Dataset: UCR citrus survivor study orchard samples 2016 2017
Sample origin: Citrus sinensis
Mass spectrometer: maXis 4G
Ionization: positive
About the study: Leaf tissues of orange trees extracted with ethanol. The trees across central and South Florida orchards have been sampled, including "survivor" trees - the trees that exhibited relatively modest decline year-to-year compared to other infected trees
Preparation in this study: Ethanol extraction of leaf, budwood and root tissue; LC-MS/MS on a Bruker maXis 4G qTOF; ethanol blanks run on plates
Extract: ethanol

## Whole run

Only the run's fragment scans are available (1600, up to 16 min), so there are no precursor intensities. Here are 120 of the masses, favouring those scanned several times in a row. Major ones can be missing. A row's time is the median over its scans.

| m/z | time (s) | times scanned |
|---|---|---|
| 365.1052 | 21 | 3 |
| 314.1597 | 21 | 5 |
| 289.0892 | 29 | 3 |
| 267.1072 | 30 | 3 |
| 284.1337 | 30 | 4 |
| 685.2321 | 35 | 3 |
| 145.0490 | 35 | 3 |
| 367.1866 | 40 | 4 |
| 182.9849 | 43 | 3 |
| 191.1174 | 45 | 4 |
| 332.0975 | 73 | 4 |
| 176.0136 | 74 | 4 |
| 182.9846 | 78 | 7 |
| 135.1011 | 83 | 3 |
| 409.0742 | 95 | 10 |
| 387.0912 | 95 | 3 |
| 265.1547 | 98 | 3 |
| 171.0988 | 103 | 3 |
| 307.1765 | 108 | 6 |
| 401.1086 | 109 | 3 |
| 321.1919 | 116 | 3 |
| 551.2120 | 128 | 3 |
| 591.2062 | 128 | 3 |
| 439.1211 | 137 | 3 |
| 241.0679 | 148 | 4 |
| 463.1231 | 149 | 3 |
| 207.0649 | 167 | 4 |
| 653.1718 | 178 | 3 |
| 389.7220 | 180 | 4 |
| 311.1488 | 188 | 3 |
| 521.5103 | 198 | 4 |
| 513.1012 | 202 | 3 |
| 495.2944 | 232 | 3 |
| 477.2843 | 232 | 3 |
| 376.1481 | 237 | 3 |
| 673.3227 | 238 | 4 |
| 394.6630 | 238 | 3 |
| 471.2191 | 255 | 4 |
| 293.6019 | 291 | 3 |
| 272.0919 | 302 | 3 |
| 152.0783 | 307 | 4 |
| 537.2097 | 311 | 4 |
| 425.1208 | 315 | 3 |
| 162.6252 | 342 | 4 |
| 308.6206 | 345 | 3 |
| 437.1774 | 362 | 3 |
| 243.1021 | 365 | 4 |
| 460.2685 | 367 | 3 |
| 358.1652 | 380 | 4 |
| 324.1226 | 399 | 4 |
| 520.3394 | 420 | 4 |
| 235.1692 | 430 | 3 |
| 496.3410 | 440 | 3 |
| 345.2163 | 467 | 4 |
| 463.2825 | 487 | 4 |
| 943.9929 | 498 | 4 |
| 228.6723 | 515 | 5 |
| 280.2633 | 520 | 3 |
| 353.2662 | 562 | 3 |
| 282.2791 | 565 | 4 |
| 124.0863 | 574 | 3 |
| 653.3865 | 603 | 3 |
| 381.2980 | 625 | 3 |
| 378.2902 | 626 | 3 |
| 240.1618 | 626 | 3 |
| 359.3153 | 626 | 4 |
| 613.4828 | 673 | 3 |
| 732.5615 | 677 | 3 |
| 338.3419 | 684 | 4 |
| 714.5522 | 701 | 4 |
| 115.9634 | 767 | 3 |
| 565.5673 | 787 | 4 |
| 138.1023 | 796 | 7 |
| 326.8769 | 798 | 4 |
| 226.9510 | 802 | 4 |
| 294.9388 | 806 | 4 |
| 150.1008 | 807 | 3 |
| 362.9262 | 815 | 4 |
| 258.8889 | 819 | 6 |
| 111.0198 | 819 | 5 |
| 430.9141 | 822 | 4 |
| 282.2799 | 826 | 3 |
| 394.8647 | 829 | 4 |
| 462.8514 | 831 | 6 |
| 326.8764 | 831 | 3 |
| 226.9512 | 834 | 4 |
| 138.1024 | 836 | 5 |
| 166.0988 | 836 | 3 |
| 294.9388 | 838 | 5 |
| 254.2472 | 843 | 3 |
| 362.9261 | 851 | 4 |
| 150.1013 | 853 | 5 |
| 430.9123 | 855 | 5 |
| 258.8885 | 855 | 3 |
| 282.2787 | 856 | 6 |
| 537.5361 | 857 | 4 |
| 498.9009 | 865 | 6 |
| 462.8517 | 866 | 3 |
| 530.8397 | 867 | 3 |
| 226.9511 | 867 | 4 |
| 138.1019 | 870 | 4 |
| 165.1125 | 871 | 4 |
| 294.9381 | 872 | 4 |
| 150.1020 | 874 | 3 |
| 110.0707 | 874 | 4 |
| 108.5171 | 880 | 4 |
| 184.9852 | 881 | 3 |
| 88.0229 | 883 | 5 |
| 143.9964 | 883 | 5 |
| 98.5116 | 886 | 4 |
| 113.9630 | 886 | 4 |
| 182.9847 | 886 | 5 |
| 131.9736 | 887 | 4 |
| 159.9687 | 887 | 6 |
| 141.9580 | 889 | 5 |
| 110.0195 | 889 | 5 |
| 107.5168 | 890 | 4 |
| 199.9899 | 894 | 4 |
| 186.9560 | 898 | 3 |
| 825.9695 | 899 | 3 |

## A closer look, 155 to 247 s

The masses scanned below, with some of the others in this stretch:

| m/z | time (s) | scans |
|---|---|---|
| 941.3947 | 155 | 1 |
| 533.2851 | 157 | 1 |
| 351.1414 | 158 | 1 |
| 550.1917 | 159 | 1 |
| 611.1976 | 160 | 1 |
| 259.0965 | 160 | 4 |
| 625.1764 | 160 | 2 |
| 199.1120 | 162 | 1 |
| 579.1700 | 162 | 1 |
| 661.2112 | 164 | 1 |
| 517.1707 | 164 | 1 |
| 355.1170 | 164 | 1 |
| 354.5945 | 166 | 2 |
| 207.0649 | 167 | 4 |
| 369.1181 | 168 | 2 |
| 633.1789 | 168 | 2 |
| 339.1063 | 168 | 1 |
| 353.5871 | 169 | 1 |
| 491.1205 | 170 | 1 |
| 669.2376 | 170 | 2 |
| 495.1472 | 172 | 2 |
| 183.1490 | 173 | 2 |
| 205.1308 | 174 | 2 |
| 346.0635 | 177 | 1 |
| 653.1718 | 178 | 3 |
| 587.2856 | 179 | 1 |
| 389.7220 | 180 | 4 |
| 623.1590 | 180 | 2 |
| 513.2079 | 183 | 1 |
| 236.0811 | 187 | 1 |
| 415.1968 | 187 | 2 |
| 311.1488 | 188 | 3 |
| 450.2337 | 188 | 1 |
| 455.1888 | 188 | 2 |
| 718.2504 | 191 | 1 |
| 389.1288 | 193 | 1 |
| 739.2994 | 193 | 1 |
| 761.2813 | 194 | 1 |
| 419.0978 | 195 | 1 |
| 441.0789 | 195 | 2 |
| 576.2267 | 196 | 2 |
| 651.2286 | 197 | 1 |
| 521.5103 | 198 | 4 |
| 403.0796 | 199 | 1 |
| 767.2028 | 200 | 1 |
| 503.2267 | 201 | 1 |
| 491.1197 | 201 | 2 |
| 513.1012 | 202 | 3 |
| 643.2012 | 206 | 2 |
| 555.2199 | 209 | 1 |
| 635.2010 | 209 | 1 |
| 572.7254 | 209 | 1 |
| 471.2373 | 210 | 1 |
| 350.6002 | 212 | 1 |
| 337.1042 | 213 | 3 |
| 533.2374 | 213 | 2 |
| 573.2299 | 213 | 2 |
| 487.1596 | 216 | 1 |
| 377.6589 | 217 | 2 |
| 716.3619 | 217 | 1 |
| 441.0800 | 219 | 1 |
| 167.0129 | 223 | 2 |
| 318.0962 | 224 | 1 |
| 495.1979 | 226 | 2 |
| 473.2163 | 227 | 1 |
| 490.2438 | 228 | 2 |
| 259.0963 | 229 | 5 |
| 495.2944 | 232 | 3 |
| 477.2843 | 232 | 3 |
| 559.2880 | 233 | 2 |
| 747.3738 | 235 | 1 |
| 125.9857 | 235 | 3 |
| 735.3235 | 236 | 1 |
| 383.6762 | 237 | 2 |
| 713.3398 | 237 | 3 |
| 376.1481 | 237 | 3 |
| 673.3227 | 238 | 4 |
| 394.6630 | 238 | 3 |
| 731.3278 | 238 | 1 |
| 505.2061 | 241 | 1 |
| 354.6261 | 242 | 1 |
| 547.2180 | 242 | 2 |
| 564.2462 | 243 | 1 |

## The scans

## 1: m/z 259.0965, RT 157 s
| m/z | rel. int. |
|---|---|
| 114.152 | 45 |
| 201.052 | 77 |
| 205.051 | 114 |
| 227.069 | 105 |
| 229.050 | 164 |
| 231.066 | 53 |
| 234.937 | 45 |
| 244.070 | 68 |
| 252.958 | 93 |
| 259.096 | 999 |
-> Composition C15H15O4+; not identified further.

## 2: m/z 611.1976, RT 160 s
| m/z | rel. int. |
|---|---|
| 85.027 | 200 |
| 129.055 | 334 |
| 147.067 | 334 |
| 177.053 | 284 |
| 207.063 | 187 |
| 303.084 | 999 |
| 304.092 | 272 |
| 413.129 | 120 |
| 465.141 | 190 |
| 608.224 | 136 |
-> C28H35O15+; most likely C28H34O15 as [M+H]+. No structure assigned.
Ranked candidates for C28H34O15 [M+H]+: 27% Hesperidin, COc1ccc(C2CC(=O)c3c(O)cc(OC4OC(COC5OC(C)C(O)C(O)C5O)C(O)C(O)C4O)cc3O2)cc1O; 13% Neohesperidin, COc1ccc(C2CC(=O)c3c(O)cc(OC4OC(CO)C(O)C(O)C4OC4OC(C)C(O)C(O)C4O)cc3O2)cc1O; 8% Clematin, COc1cc(C2CC(=O)c3c(O)cc(OC4OC(COC5OC(C)C(O)C(O)C5O)C(O)C(O)C4O)cc3O2)ccc1O; 5% COc1ccc(C=CC(=O)c2c(O)cc(OC3OC(CO)C(O)C(O)C3OC3OC(C)C(O)C(O)C3O)cc2O)cc1O; 4% COc1cc(O)cc(C2CC(=O)c3c(O)cc(OC4OC(CO)C(O)C(O)C4OC4OC(C)C(O)C(O)C4O)cc3O2)c1; 43% not listed
Peaks: 85.027 = C4H5O2+; 129.055 = C6H9O3+; 177.053 = C10H9O3+; 303.084 = C16H15O6+; 413.129 = C15H25O13+ loss of C13H10O2; 465.141 = C22H25O11+ loss of C6H10O4

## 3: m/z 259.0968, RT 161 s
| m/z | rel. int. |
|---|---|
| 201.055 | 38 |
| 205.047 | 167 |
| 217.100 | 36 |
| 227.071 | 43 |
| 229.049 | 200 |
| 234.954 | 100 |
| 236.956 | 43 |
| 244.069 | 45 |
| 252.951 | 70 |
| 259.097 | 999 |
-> Composition C15H15O4+; not identified further.

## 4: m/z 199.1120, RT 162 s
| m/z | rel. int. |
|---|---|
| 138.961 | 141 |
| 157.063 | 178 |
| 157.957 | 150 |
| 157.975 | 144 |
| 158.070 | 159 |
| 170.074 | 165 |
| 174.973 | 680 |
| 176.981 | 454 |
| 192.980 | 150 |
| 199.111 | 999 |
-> Composition C14H15O+; not identified further. This scan alone may not settle the call. Some main peaks are unassigned, so the spectrum may be mixed.

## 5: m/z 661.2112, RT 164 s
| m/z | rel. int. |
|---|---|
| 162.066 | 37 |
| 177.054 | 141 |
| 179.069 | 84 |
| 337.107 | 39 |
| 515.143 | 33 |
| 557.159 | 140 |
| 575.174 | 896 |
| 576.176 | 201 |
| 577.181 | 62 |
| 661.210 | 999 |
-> C30H38NaO15+; most likely C30H38O15 as [M+Na]+. No structure assigned.
Peaks: 177.054 = C10H9O3+; 179.069 = C10H11O3+; 557.159 = C26H30NaO12+ loss of C4H8O3; 661.210 = C30H38NaO15+ precursor

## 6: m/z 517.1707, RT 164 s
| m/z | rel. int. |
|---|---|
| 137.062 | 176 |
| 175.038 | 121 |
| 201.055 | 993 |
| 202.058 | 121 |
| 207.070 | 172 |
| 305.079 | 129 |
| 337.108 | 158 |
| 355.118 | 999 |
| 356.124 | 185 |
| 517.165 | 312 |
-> Composition C26H29O11+; not identified further.
Peaks: 175.038 = C10H7O3+; 201.055 = C12H9O3+; 305.079 = C19H13O4+; 337.108 = C20H17O5+ loss of C6H12O6; 355.118 = C20H19O6+ loss of C6H10O5; 517.165 = C26H29O11+ precursor

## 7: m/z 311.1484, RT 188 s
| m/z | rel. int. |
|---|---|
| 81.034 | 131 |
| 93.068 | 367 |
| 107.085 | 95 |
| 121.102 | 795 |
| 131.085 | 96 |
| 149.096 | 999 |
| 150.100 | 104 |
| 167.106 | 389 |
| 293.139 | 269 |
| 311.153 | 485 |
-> Composition C16H23O6+; not identified further.
Peaks: 81.034 = C5H5O+; 107.085 = C8H11+; 121.102 = C9H13+ loss of C7H10O6; 131.085 = C10H11+ loss of C6H12O6; 149.096 = C10H13O+ loss of C6H10O5; 167.106 = C10H15O2+ loss of C6H8O4; 293.139 = C16H21O5+ loss of H2O

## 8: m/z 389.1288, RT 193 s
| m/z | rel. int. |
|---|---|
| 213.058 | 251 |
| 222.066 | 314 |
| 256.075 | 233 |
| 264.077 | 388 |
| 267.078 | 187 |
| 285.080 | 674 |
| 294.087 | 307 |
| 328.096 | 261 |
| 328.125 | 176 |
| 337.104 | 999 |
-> Candidate ion formulas, none certain: C18H21N4O4S+ 0.17.

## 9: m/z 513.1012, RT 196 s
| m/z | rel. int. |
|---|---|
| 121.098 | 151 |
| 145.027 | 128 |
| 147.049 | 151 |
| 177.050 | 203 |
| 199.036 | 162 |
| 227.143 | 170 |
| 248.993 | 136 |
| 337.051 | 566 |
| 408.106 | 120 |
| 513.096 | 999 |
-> Best ion formula, uncertain: C23H22NaO12+.

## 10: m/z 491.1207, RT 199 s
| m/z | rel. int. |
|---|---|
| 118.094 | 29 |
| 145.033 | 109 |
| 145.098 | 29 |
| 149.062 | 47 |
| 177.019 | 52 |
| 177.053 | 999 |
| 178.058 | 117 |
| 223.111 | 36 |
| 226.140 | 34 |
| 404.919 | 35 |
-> Best ion formula, uncertain: C23H23O12+.
Peaks: 177.019 = C9H5O4+; 177.053 = C10H9O3+

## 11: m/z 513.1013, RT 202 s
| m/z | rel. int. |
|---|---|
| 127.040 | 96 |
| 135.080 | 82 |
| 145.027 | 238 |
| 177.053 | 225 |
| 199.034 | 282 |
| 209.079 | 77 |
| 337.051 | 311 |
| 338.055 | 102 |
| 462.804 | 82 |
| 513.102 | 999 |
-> Best ion formula, uncertain: C23H22NaO12+.

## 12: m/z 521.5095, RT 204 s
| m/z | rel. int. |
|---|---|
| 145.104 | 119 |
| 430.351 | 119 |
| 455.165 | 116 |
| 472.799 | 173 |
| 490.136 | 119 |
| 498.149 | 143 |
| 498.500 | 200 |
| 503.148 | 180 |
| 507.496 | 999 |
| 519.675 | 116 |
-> No annotation.

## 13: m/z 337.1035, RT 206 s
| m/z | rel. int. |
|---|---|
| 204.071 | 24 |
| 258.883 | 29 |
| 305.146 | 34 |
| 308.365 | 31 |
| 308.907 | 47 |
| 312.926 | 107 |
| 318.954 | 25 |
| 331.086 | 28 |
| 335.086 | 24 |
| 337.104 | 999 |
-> Best ion formula, uncertain: C20H17O5+. This scan alone may not settle the call.

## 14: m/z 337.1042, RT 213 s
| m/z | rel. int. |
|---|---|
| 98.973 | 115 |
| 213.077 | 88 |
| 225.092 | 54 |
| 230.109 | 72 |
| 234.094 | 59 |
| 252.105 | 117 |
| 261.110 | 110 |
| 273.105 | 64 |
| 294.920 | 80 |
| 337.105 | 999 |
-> Composition C18H18NaO5+; not identified further. This ion alone may not settle the call.

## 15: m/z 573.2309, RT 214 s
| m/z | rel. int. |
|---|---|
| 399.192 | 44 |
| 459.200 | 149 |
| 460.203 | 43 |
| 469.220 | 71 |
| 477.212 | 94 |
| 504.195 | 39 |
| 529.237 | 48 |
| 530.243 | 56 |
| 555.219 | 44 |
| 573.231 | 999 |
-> Best ion formula, uncertain: C28H38NaO11+.
Peaks: 529.237 = C27H38NaO9+ loss of CO2; 555.219 = C28H36NaO10+ loss of H2O; 573.231 = C28H38NaO11+ precursor

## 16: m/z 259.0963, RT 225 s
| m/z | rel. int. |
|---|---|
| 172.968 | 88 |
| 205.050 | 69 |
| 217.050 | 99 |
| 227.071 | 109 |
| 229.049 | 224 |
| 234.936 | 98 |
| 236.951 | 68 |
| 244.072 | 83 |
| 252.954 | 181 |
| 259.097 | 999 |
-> Composition C15H15O4+; not identified further.

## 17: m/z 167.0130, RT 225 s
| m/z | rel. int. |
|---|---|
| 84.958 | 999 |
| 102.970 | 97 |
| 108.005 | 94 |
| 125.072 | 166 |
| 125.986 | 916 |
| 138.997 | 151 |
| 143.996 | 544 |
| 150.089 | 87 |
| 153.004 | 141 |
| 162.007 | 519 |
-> Probably not a sample metabolite as such: calcium adduct ion, CaC5H7N2O2+. This scan alone may not settle the call.

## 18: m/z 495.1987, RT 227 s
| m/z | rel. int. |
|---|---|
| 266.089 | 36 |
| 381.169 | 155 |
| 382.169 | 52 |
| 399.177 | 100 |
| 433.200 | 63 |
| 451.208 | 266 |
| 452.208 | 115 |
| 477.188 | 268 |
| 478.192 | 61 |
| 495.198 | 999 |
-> Best ion formula, uncertain: C26H32NaO8+.
Peaks: 433.200 = C25H30NaO5+ loss of CH2O3; 451.208 = C25H32NaO6+ loss of CO2; 477.188 = C26H30NaO7+ loss of H2O; 495.198 = C26H32NaO8+ precursor

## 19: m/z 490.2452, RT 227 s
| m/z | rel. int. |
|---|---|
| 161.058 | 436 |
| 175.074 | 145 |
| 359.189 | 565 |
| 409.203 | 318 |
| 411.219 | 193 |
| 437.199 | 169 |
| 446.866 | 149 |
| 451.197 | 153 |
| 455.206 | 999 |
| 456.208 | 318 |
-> Best ion formula, uncertain: C26H36NO8+.
Peaks: 161.058 = C10H9O2+; 175.074 = C11H11O2+; 409.203 = C25H29O5+; 411.219 = C25H31O5+ loss of CH5NO3; 437.199 = C26H29O6+ loss of 2 H2O + NH3; 455.206 = C26H31O7+ loss of H2O + NH3

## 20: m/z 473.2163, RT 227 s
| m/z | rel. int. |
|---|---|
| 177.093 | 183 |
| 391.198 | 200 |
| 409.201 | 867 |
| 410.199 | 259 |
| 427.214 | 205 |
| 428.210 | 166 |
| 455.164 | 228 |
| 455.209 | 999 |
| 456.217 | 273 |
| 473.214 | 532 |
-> Best ion formula, uncertain: C26H33O8+.
Ranked candidates for C26H32O8 [M+H]+: 14% CC12OC3CC(O1)C1(C=O)C4C(O)CC5(C)CC(c6ccc(=O)oc6)CC5(O)C4CCC1(C3)O2; 10% Bryophyllin A, CC12OC3CC(O1)C1(C=O)C4C(O)CC5(C)C(c6ccc(=O)oc6)CCC5(O)C4CCC1(C3)O2; 5% CC12OC3CC(O1)C1(C=O)C4CCC5(C)C(c6ccc(=O)oc6)C(O)CC5(O)C4CCC1(C3)O2; 71% not listed
Peaks: 409.201 = C25H29O5+ loss of CH2O2 + H2O; 427.214 = C25H31O6+ loss of CH2O2; 455.209 = C26H31O7+ loss of H2O; 473.214 = C26H33O8+ precursor

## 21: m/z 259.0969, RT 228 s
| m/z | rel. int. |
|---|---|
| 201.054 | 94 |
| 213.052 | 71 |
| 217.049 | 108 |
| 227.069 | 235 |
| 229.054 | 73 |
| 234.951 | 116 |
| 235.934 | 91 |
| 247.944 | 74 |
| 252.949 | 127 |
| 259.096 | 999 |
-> Composition C15H15O4+; not identified further.

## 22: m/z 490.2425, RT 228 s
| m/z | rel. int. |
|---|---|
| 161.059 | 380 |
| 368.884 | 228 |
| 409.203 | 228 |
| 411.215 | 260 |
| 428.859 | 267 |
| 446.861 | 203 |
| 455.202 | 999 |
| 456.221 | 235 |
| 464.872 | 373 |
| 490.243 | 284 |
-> Best ion formula, uncertain: C26H36NO8+. This scan alone may not settle the call. Some main peaks are unassigned, so the spectrum may be mixed.

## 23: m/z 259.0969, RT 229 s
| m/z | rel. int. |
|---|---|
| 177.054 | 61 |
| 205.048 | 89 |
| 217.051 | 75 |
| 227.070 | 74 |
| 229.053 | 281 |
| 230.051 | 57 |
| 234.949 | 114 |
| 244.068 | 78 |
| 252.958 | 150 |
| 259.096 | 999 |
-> Best ion formula, uncertain: C15H15O4+.

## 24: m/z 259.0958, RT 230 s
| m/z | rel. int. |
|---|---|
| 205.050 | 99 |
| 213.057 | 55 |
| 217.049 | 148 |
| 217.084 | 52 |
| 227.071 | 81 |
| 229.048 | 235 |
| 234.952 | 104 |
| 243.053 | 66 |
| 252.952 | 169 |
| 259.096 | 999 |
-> Best ion formula, uncertain: C15H15O4+.

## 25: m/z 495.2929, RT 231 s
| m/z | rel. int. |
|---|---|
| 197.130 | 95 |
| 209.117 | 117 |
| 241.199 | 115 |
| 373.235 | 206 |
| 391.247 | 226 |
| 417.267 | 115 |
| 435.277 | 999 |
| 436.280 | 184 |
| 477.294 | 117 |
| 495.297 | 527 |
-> Best ion formula, uncertain: C27H43O8+. This ion alone may not settle the call.
Peaks: 209.117 = C12H17O3+; 373.235 = C23H33O4+ loss of C4H10O4; 391.247 = C23H35O5+ loss of C4H8O3; 435.277 = C25H39O6+ loss of C2H4O2; 495.297 = C27H43O8+ precursor

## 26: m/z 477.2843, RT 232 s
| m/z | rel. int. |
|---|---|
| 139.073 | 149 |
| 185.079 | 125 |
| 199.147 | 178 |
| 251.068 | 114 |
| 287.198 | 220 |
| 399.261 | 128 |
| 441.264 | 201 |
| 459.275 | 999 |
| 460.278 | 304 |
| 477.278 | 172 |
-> Best ion formula, uncertain: C27H41O7+.
Peaks: 199.147 = C15H19+; 251.068 = C16H11O3+; 287.198 = C19H27O2+ loss of C8H14O5; 441.264 = C27H37O5+ loss of 2 H2O; 459.275 = C27H39O6+ loss of H2O

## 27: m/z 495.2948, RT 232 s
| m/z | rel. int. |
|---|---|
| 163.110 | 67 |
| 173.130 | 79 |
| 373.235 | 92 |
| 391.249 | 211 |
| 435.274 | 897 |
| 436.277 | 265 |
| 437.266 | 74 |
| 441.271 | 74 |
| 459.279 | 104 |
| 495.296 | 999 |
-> Best ion formula, uncertain: C27H43O8+. This ion alone may not settle the call.
Peaks: 373.235 = C23H33O4+ loss of C4H10O4; 391.249 = C23H35O5+ loss of C4H8O3; 435.274 = C25H39O6+ loss of C2H4O2; 495.296 = C27H43O8+ precursor

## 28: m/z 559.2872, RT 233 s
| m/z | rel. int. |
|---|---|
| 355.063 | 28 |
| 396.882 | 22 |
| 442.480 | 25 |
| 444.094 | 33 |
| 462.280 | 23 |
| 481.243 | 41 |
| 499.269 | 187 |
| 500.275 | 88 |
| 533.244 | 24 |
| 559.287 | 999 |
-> Best ion formula, uncertain: C29H44NaO9+.

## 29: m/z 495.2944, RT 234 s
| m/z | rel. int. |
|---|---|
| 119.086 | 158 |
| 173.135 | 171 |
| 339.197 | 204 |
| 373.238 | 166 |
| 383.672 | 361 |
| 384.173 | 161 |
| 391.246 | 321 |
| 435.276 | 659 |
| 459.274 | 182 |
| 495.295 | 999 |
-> Best ion formula, uncertain: C27H43O8+. This ion alone may not settle the call.

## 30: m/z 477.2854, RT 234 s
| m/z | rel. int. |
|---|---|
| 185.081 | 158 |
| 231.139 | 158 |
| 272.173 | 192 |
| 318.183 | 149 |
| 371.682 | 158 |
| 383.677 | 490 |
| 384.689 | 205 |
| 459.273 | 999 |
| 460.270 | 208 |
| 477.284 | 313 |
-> Best ion formula, uncertain: C27H41O7+. This scan alone may not settle the call. Some main peaks are unassigned, so the spectrum may be mixed.

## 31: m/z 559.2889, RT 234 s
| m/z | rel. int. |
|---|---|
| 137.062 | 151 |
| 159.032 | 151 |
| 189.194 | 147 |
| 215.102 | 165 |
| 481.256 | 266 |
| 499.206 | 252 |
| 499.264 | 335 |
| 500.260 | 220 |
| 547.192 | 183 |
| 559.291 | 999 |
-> Best ion formula, uncertain: C29H44NaO9+. This scan alone may not settle the call. Some main peaks are unassigned, so the spectrum may be mixed.

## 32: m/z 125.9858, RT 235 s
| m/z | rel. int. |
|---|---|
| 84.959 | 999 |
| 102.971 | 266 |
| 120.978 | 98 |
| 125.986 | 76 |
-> Probably not a sample metabolite as such: calcium adduct ion, CaC3H4NO2+.

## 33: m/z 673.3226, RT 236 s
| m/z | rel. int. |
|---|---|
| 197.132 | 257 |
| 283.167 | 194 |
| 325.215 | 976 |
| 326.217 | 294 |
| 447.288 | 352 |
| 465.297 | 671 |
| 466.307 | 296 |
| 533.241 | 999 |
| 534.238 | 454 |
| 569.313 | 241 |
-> Candidate ion formulas, none certain: C37H45N4O8+ 0.13.

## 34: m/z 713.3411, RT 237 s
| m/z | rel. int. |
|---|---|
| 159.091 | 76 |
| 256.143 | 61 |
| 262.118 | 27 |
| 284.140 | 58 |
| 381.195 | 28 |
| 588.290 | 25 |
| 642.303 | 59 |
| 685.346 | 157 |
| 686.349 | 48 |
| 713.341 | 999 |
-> C37H45N8O7+; most likely C37H44N8O7 as [M+H]+. No structure assigned. This scan alone may not settle the call.
Ranked candidates for C37H44N8O7 [M+H]+: 19% CC1NC(=O)CNC(=O)CNC(=O)C(Cc2ccccc2)NC(=O)C(Cc2c[nH]c3ccccc23)NC(=O)C2CCCN2C(=O)C2CCCN2C1=O (in silico); 81% not listed
Peaks: 159.091 = C10H11N2+; 262.118 = C13H16N3O3+; 284.140 = C16H18N3O2+; 642.303 = C34H40N7O6+ loss of C3H5NO; 685.346 = C36H45N8O6+ loss of CO; 713.341 = C37H45N8O7+ precursor

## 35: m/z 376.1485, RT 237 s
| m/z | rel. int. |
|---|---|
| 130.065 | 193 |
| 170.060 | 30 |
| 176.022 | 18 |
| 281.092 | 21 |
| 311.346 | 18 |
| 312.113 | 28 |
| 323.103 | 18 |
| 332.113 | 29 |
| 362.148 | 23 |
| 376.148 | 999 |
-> C18H22N3O6+; most likely C18H21N3O6 as [M+H]+. No structure assigned. This scan alone may not settle the call.
Ranked candidates for C18H21N3O6 [M+H]+: 8% CC(NC(=O)CCC(NC(=O)Cc1c[nH]c2ccccc12)C(=O)O)C(=O)O (in silico); 3% CCOC(=O)C(NC(=O)C(Cc1c[nH]c2ccccc12)=NO)C(=O)OCC; 89% not listed
Peaks: 130.065 = C9H8N+; 170.060 = C11H8NO+; 281.092 = C16H13N2O3+; 323.103 = C18H15N2O4+ loss of 2 H2O + NH3; 332.113 = C17H18NO6+ loss of CH4N2; 376.148 = C18H22N3O6+ precursor

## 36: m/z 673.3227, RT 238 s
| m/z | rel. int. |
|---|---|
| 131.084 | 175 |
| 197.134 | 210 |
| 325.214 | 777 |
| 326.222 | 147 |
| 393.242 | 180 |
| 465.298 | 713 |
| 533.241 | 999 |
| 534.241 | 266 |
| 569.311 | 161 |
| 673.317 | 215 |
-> Candidate ion formulas, none certain: C36H49O12+ 0.68. If right, neutral C36H48O12, [M+H]+. Under C36H49O12+: fragment formulas: 569.311 C33H45O8+, 533.241 C28H37O10+, 465.298 C30H41O4+, 393.242 C26H33O3+, 325.214 C22H29O2+, 197.134 C15H17+, 131.084 C10H11+.

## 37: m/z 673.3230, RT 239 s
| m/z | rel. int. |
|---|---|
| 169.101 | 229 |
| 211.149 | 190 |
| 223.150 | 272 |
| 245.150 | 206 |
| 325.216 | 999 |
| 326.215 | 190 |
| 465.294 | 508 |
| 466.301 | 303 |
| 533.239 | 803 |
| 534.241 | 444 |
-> Unknown.

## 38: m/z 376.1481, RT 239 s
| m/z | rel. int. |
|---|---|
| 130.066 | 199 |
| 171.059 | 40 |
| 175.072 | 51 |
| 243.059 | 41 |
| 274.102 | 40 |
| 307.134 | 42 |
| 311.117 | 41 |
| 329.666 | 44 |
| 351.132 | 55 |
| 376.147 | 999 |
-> Best ion formula, uncertain: C18H22N3O6+. This scan alone may not settle the call.
Ranked candidates for C18H21N3O6 [M+H]+: 7% CC(NC(=O)CCC(NC(=O)Cc1c[nH]c2ccccc12)C(=O)O)C(=O)O (in silico); 3% CCOC(=O)C(NC(=O)C(Cc1c[nH]c2ccccc12)=NO)C(=O)OCC; 90% not listed
Peaks: 130.066 = C9H8N+; 175.072 = C6H11N2O4+; 243.059 = C9H11N2O6+ loss of C9H11N; 274.102 = C10H16N3O6+ loss of C8H6; 376.147 = C18H22N3O6+ precursor

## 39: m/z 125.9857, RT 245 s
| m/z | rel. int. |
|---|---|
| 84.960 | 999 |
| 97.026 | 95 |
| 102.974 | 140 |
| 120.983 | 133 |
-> Probably not a sample metabolite as such: calcium adduct ion, CaC3H4NO2+.

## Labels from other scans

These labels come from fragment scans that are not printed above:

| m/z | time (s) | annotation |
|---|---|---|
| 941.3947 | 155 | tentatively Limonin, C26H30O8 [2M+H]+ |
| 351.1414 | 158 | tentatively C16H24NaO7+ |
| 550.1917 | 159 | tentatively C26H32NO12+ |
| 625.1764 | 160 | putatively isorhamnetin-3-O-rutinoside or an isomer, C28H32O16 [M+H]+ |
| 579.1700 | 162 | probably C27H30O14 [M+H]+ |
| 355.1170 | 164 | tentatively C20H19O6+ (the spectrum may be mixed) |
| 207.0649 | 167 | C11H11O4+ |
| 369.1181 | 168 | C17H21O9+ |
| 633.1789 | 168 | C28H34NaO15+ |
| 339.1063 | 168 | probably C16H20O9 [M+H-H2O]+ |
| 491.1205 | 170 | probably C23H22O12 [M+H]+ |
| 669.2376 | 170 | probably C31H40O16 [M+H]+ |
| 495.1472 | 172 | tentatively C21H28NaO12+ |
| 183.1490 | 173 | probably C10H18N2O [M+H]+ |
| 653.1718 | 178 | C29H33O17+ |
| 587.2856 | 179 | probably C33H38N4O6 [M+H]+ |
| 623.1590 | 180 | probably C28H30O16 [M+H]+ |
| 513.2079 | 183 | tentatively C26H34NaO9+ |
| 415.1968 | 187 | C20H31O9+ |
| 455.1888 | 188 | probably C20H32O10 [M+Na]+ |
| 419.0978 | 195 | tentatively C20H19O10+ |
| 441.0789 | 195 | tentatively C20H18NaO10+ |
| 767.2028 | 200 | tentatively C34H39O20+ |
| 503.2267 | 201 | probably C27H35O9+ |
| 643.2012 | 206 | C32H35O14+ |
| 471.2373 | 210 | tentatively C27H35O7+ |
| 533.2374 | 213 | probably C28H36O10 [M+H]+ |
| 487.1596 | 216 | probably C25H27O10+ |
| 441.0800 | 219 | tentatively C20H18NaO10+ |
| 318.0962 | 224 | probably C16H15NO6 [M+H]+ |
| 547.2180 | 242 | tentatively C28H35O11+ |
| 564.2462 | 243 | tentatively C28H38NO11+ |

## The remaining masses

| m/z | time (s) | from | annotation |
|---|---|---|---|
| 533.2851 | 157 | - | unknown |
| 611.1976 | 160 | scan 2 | probably C28H34O15 [M+H]+ |
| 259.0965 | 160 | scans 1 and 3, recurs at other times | probably C15H15O4+ (perhaps background, or a peak's tail) |
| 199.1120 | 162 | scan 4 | probably C14H15O+ (the spectrum may be mixed) |
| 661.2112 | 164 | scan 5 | probably C30H38O15 [M+Na]+ |
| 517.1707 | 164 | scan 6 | C26H29O11+ |
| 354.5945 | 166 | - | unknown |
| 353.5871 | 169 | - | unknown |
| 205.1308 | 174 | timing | probably [M+Na]+ of the molecule that gives 183.1490 (C10H18N2O) |
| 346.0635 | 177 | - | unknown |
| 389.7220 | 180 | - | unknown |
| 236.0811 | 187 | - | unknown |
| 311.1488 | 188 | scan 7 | C16H23O6+ |
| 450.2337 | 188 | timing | probably [M+NH4]+ of the molecule that gives 455.1888 (C20H32O10) |
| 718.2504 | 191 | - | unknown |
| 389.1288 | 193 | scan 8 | unknown |
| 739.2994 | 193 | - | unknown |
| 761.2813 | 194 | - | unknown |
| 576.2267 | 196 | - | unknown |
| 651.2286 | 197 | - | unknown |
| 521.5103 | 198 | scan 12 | unknown |
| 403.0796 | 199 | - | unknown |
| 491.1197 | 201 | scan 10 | tentatively C23H23O12+ |
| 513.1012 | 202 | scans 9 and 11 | tentatively C23H22NaO12+ |
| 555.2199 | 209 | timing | probably [M+Na]+ of the molecule that gives 533.2374 (C28H36O10) |
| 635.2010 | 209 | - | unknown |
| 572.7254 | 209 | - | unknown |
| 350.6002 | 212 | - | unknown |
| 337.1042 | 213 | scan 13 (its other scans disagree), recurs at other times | tentatively C20H17O5+ (perhaps background, or a peak's tail) |
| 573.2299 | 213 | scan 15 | tentatively C28H38NaO11+ |
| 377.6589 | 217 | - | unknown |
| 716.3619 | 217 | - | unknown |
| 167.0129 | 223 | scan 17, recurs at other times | probably a calcium adduct ion (perhaps background, or a peak's tail) |
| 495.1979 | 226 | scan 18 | tentatively C26H32NaO8+ |
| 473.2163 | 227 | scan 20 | tentatively C26H33O8+ |
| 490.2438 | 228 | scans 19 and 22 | tentatively C26H36NO8+ |
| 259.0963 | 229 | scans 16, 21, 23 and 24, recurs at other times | probably C15H15O4+ (perhaps background, or a peak's tail) |
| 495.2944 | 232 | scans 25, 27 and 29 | tentatively C27H43O8+ |
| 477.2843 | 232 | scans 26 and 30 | tentatively C27H41O7+ |
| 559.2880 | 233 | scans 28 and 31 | tentatively C29H44NaO9+ |
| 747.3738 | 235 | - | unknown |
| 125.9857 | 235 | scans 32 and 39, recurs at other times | probably a calcium adduct ion (perhaps background, or a peak's tail) |
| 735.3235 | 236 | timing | probably [M+Na]+ of the molecule that gives 713.3398 (C37H44N8O7) |
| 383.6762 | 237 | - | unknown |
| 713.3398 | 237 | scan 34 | probably C37H44N8O7 [M+H]+ |
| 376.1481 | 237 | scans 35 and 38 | probably C18H21N3O6 [M+H]+ |
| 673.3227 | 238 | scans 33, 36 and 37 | unknown |
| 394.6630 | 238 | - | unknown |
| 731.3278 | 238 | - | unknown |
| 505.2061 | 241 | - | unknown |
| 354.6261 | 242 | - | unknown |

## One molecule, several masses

- At 173 s, 2 masses probably come from one molecule, C10H18N2O: 183.1490 [M+H]+ and 205.1308 [M+Na]+.
- At 188 s, 2 masses probably come from one molecule, C20H32O10: 455.1888 [M+Na]+ and 450.2337 [M+NH4]+.
- At 213 s, 2 masses probably come from one molecule, C28H36O10: 533.2374 [M+H]+ and 555.2199 [M+Na]+.
- At 237 s, 2 masses probably come from one molecule, C37H44N8O7: 713.3398 [M+H]+ and 735.3235 [M+Na]+.